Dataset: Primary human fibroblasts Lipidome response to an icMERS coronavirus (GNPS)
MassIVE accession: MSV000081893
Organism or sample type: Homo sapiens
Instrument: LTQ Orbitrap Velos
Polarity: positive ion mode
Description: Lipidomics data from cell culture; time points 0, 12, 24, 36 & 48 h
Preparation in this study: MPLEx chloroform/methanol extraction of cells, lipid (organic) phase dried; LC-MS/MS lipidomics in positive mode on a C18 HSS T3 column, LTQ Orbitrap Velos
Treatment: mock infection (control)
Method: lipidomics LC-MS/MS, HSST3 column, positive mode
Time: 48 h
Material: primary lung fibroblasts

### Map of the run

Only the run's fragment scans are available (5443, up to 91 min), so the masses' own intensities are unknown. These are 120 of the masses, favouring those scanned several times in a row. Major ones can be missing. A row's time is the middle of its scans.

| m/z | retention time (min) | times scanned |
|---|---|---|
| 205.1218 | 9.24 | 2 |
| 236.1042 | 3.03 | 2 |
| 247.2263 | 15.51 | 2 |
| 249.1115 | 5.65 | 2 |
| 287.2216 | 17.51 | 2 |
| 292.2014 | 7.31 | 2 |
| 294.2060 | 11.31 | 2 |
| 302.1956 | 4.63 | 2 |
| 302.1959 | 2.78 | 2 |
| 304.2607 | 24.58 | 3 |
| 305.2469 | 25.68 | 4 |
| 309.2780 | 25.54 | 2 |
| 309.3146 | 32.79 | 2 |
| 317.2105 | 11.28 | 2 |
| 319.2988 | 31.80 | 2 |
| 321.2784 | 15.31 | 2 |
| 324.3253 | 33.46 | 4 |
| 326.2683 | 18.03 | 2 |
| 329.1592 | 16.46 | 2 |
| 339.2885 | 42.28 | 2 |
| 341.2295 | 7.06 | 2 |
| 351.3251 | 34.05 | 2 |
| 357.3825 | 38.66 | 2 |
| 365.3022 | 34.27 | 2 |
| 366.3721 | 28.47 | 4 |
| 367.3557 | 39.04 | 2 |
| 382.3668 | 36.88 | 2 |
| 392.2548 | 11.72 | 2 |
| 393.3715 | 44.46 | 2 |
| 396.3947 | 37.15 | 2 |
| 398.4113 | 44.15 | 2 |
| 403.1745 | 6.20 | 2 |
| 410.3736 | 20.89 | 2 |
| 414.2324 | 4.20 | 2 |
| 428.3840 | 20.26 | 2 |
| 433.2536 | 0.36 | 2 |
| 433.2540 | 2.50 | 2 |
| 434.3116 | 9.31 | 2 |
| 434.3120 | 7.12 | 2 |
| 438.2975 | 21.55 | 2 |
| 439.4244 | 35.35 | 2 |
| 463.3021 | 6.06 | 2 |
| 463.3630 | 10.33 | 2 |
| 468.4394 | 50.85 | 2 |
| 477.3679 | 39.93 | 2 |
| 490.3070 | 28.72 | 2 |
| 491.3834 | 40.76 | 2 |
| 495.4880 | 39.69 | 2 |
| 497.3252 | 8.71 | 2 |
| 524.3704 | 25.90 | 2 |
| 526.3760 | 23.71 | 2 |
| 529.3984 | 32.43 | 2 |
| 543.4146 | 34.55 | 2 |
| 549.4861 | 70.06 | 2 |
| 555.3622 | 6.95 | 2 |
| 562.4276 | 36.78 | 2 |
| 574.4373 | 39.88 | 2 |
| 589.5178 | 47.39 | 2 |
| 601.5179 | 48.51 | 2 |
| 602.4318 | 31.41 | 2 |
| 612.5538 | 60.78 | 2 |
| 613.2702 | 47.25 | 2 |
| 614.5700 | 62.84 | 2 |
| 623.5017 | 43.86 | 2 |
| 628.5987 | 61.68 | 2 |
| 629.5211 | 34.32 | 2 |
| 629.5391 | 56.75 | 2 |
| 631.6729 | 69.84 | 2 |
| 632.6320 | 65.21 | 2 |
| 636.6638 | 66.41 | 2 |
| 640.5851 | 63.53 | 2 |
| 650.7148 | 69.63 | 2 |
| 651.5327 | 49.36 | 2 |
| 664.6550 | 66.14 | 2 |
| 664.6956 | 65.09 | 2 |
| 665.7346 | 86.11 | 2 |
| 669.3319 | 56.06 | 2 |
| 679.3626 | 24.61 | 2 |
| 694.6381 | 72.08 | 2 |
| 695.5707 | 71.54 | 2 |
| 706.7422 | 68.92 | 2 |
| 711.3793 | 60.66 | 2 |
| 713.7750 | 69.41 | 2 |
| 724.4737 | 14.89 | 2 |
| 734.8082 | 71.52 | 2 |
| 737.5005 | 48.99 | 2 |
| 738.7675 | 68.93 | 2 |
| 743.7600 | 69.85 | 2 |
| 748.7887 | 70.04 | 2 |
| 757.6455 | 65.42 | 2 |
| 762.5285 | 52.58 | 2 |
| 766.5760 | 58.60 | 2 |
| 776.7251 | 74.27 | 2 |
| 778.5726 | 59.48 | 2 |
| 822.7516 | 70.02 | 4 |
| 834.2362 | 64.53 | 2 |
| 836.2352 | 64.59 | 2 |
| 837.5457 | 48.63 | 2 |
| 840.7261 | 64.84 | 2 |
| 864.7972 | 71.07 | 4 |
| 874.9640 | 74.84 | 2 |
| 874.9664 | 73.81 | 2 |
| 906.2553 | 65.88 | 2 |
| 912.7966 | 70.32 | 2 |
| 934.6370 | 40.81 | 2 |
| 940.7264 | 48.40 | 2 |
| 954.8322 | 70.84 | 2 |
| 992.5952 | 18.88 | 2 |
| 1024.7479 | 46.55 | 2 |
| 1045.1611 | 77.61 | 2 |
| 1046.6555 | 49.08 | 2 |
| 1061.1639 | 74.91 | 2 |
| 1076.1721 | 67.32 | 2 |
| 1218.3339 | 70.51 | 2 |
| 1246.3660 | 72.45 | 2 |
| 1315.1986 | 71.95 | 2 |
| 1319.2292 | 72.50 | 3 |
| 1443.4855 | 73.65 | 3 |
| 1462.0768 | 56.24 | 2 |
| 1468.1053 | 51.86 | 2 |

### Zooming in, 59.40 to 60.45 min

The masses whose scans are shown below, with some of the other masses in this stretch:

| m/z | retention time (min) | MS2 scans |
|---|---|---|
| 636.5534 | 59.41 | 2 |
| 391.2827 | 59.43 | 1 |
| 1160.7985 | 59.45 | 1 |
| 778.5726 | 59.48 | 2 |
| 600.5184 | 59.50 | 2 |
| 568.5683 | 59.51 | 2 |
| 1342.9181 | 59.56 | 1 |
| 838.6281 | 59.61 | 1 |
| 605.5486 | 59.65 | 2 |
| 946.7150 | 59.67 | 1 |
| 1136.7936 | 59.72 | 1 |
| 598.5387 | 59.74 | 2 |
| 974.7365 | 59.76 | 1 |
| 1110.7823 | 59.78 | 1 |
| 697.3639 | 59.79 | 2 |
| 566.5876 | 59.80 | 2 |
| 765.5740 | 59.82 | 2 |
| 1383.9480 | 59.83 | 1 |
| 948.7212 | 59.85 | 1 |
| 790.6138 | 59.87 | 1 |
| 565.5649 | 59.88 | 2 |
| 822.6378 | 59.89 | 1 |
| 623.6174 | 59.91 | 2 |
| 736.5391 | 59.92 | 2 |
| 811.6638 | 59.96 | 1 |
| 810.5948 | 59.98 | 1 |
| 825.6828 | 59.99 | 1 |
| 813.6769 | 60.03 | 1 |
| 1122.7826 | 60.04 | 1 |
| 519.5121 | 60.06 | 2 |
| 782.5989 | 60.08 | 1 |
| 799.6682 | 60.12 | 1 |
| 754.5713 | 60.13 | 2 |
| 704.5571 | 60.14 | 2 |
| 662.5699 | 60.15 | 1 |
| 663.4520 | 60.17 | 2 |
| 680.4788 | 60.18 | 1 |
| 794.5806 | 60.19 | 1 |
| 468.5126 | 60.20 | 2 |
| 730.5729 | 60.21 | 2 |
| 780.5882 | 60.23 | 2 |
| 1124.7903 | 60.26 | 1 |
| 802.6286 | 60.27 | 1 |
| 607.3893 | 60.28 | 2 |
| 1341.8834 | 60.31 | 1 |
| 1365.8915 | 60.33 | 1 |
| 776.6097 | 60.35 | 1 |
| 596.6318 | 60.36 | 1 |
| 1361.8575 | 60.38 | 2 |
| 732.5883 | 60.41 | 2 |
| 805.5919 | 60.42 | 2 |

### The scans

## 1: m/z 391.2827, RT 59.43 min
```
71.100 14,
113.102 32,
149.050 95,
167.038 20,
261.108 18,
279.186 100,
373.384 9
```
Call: Tentative composition C24H39O4+. This scan alone may not settle the call. Some main peaks are unassigned, so the spectrum may be mixed.

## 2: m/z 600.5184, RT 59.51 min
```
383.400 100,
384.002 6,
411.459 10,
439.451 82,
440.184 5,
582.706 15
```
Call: Ion formula C35H70NO6+; adduct and structure open. This scan alone may not settle the call.

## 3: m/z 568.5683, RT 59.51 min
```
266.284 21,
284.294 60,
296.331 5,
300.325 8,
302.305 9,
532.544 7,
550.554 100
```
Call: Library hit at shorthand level: Cer 36:0;O2 | C36H73NO3 | [M+H]+. Sum composition; the individual chains are not resolved. Class: ceramide.
Assigned peaks:
  266.284 C18H36N+
  284.294 C18H38NO+
  302.305 C18H40NO2+
  532.544 C36H70NO+ (2 H2O lost)
  550.554 C36H72NO2+ (H2O lost)

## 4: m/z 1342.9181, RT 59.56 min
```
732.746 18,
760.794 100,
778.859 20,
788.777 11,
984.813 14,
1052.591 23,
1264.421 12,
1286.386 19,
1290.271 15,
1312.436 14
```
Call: Tentative composition C84H130NO8P2+. Another ion of the same compound would help confirm this. Some main peaks are unassigned, so the spectrum may be mixed.

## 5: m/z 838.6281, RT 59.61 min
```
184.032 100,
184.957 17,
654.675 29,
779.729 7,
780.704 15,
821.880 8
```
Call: A weak lead: PC 40:4, C48H88NO8P, [M+H]+.

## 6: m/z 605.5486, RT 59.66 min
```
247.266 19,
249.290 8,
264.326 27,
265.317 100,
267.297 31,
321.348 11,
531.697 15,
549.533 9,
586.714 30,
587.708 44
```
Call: Ion formula C39H73O4+; adduct and structure open. This scan alone may not settle the call. Some main peaks are unassigned, so the spectrum may be mixed.

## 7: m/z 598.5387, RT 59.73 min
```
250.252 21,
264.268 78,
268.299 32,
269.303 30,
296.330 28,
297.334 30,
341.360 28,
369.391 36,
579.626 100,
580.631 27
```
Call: Tentative composition C36H72NO5+. This scan alone may not settle the call.

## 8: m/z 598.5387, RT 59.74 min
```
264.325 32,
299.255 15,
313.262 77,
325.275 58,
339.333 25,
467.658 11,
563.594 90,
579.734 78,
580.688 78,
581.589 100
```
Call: Tentative composition C36H72NO5+.

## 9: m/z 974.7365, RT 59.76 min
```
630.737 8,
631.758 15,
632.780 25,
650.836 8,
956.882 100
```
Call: Tentative composition C54H102NO13+. The selected precursor is its M+2 isotope peak.

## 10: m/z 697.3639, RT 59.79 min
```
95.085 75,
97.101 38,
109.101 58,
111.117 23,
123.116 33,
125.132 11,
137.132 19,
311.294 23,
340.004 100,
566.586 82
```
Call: Low-mass fragments fit 137.132 C10H17+, 125.132 C9H17+, 123.116 C9H15+, 111.117 C8H15+, 109.101 C8H13+, 97.101 C7H13+, 95.085 C7H11+.

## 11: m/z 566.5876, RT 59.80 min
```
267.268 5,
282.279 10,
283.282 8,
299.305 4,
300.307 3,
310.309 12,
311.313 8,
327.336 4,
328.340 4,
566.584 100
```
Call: Unassigned.

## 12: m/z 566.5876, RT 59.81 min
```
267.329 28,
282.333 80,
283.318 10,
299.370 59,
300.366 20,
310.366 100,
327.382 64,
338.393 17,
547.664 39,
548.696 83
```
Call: Tentative composition C37H76NO2+. This scan alone may not settle the call.

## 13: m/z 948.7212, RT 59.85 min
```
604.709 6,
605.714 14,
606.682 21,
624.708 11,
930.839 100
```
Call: Tentative composition C52H100NO13+. The selected precursor is its M+2 isotope peak.

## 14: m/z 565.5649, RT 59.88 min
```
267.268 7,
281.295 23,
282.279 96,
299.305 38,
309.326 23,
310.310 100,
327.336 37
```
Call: C36H73N2O2+; most likely C36H72N2O2 as [M+H]+. No structure assigned. Likely class: Fatty Acyls.
Possible structures for C36H72N2O2 [M+H]+ (probability):
  N-[2-(hexadecanoylamino)ethyl]octadecanamide, CCCCCCCCCCCCCCCCCC(=O)NCCNC(=O)CCCCCCCCCCCCCCC 54%
  none of these 46%
Assigned peaks:
  267.268 C18H35O+
  281.295 C18H37N2+
  282.279 C18H36NO+
  299.305 C18H39N2O+
  309.326 C20H41N2+
  310.310 C20H40NO+
  327.336 C20H43N2O+

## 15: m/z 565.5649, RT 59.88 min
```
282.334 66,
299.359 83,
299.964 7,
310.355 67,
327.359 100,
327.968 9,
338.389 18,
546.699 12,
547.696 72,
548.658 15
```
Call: Ion formula C36H73N2O2+; adduct and structure open. This scan alone may not settle the call. Some main peaks are unassigned, so the spectrum may be mixed.

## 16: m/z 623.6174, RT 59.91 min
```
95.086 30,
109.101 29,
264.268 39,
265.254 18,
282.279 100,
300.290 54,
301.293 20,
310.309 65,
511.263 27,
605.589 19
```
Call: Low-mass fragments fit 109.101 C8H13+, 95.086 C7H11+.

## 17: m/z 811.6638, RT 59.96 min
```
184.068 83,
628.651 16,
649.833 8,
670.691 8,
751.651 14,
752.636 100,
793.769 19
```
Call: Tentative composition C47H92N2O6P+.

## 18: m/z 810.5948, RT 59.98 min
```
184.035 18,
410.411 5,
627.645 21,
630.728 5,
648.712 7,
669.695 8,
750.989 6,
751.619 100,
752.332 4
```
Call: Tentative composition C46H85NO8P+. This scan alone may not settle the call. Some main peaks are unassigned, so the spectrum may be mixed.

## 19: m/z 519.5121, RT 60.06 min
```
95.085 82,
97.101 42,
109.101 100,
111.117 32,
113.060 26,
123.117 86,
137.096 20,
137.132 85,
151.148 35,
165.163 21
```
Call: Tentative composition C35H67O2+.
Assigned peaks:
  95.085 C7H11+
  97.101 C7H13+
  109.101 C8H13+
  111.117 C8H15+
  113.060 C6H9O2+
  123.117 C9H15+
  137.096 C9H13O+
  137.132 C10H17+
  151.148 C11H19+
  165.163 C12H21+

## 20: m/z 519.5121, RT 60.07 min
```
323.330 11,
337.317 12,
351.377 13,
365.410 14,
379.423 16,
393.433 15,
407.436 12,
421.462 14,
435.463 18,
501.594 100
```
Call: Tentative composition C35H67O2+. This scan alone may not settle the call. Some main peaks are unassigned, so the spectrum may be mixed.

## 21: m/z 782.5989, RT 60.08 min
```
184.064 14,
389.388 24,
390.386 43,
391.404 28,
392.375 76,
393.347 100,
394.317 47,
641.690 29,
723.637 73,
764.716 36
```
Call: Tentative composition C45H85NO7P+. This scan alone may not settle the call.

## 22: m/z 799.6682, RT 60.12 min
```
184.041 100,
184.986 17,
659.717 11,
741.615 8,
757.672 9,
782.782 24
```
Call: Tentative composition C46H92N2O6P+. This scan alone may not settle the call.

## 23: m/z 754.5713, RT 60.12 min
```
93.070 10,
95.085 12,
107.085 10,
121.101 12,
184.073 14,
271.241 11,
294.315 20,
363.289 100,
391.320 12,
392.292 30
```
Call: Ion formula C43H81NO7P+; adduct and structure open. Likely class: Glycerophospholipids.
Assigned peaks:
  93.070 C7H9+
  95.085 C7H11+
  107.085 C8H11+
  121.101 C9H13+
  184.073 C5H15NO4P+
  271.241 C20H31+
  294.315 C20H40N+
  363.289 C23H39O3+
  391.320 C25H43O3+

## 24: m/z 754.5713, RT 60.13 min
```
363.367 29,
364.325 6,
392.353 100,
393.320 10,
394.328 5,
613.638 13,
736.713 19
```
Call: Ion formula C43H81NO7P+; adduct and structure open. Likely class: Glycerophospholipids. This scan alone may not settle the call.
Assigned peaks:
  392.353 C25H46NO2+

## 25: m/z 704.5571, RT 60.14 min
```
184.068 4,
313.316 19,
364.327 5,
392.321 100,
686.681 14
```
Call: Ion formula C39H79NO7P+; adduct and structure open. This scan alone may not settle the call. Some main peaks are unassigned, so the spectrum may be mixed.

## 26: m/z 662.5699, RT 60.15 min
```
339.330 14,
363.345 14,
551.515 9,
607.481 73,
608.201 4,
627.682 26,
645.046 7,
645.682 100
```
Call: Tentative composition C41H76NO5+. Some main peaks are unassigned, so the spectrum may be mixed.

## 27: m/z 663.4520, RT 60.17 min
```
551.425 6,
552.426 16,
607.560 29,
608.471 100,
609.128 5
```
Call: Ion formula C42H64O4P+; adduct and structure open. This scan alone may not settle the call. Some main peaks are unassigned, so the spectrum may be mixed.

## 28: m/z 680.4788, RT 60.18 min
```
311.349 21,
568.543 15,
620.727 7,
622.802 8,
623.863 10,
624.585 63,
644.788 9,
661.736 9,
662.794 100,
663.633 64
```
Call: Tentative composition C42H67NO4P+. Another ion of the same compound would help confirm this. Some main peaks are unassigned, so the spectrum may be mixed.

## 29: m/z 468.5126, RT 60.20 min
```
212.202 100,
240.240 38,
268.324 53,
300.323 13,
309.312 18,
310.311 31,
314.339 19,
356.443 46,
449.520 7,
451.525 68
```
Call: Tentative composition C31H66NO+.

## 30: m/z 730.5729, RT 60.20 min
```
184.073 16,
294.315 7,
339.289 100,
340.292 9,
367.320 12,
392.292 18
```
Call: Ion formula C41H81NO7P+; adduct and structure open. Likely class: Glycerophospholipids.
Assigned peaks:
  184.073 C5H15NO4P+
  294.315 C20H40N+
  339.289 C21H39O3+
  367.320 C23H43O3+

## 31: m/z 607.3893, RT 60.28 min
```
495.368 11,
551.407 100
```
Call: Tentative composition C38H56O4P+. This scan alone may not settle the call.

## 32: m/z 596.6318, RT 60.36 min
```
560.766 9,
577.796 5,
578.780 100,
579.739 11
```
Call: Tentative composition C39H82NO2+. This scan alone may not settle the call.

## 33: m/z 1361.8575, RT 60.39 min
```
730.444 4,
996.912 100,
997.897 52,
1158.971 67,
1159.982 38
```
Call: Tentatively CCCCCCCCCCCCCC=CC(O)C(COC1OC(CO)C(OC2OC(CO)C(OC3OC(CO)C(O)C(O)C3NC(C)=O)C(OC3OC(CO)C(O)C(O)C3O)C2O)C(O)C1O)NC(=O)CCCCCCCCCCCCCCCCCCCCCCC or a related isomer (C68H126N2O23, [M+Na]+). This scan alone may not settle the call.

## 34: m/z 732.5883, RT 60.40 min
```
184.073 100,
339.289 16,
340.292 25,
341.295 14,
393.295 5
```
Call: Level 3: PC O-33:1 | C41H82NO7P | [M+H]+.
Assigned peaks:
  184.073 C5H15NO4P+
  339.289 C21H39O3+

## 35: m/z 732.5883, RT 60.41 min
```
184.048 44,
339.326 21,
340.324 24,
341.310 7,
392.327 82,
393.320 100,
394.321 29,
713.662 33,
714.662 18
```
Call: Ion formula C41H83NO7P+; adduct and structure open. This scan alone may not settle the call.

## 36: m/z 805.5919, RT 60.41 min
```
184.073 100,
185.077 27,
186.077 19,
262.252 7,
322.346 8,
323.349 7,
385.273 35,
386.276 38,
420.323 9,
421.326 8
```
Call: Tentative composition C47H83NO7P+. Likely class: Glycerophospholipids. The selected precursor is its M+1 isotope peak.

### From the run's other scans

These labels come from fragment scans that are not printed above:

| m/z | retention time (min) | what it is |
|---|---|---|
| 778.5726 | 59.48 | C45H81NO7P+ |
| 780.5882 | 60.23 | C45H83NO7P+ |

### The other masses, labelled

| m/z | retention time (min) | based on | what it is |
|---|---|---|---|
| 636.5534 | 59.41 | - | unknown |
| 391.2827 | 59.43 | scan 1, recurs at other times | tentatively C24H39O4+ (the spectrum may be mixed) (perhaps background, or a peak's tail) |
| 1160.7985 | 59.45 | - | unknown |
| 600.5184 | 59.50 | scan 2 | probably C35H70NO6+ |
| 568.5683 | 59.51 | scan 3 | putatively Cer 36:0;O2, C36H73NO3 [M+H]+ |
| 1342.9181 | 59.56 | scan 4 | tentatively C84H130NO8P2+ (the spectrum may be mixed) |
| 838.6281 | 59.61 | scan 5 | tentatively PC 40:4, C48H88NO8P [M+H]+ |
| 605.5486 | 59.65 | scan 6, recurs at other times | probably C39H73O4+ (the spectrum may be mixed) (perhaps background, or a peak's tail) |
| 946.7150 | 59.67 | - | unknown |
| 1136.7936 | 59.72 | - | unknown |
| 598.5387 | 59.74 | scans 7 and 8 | tentatively C36H72NO5+ |
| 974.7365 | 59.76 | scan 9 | perhaps an isotope peak of C54H102NO13+ |
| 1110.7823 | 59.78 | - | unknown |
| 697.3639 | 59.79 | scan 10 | unknown |
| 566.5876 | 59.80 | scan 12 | tentatively C37H76NO2+ |
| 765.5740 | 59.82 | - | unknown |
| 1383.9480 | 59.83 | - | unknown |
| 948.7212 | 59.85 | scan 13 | perhaps an isotope peak of C52H100NO13+ |
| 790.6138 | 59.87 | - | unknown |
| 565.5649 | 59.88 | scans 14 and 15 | probably C36H72N2O2 [M+H]+ |
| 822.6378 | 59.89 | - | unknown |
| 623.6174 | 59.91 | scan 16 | unknown |
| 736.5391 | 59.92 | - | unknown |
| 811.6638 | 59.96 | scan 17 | tentatively C47H92N2O6P+ |
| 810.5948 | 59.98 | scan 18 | tentatively C46H85NO8P+ (the spectrum may be mixed) |
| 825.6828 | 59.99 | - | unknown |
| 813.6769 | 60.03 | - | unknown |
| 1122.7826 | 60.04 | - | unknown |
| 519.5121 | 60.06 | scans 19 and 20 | tentatively C35H67O2+ |
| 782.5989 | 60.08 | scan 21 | tentatively C45H85NO7P+ |
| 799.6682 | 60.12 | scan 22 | tentatively C46H92N2O6P+ |
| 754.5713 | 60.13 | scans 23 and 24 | C43H81NO7P+ |
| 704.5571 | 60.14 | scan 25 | probably C39H79NO7P+ (the spectrum may be mixed) |
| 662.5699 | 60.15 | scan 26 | tentatively C41H76NO5+ (the spectrum may be mixed) |
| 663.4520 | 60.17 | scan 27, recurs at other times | probably C42H64O4P+ (the spectrum may be mixed) (perhaps background, or a peak's tail) |
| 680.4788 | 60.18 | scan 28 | tentatively C42H67NO4P+ (the spectrum may be mixed) |
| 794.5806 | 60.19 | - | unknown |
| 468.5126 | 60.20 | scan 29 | tentatively C31H66NO+ |
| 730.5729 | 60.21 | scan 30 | C41H81NO7P+ |
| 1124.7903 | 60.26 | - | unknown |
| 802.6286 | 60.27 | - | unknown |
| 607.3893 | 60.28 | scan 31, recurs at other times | tentatively C38H56O4P+ (perhaps background, or a peak's tail) |
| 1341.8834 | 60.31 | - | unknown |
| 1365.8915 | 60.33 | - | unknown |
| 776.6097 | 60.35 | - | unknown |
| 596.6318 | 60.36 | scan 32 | tentatively C39H82NO2+ |
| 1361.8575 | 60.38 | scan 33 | tentatively CCCCCCCCCCCCCC=CC(O)C(COC1OC(CO)C(OC2OC(CO)C(OC3OC(CO)C(O)C(O)C3NC(C)=O)C(OC3OC(CO)C(O)C(O)C3O)C2O)C(O)C1O)NC(=O)CCCCCCCCCCCCCCCCCCCCCCC or an isomer, C68H126N2O23 [M+Na]+ |
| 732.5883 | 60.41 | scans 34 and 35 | PC O-33:1, C41H82NO7P [M+H]+ |
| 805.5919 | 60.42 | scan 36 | perhaps an isotope peak of C47H83NO7P+ |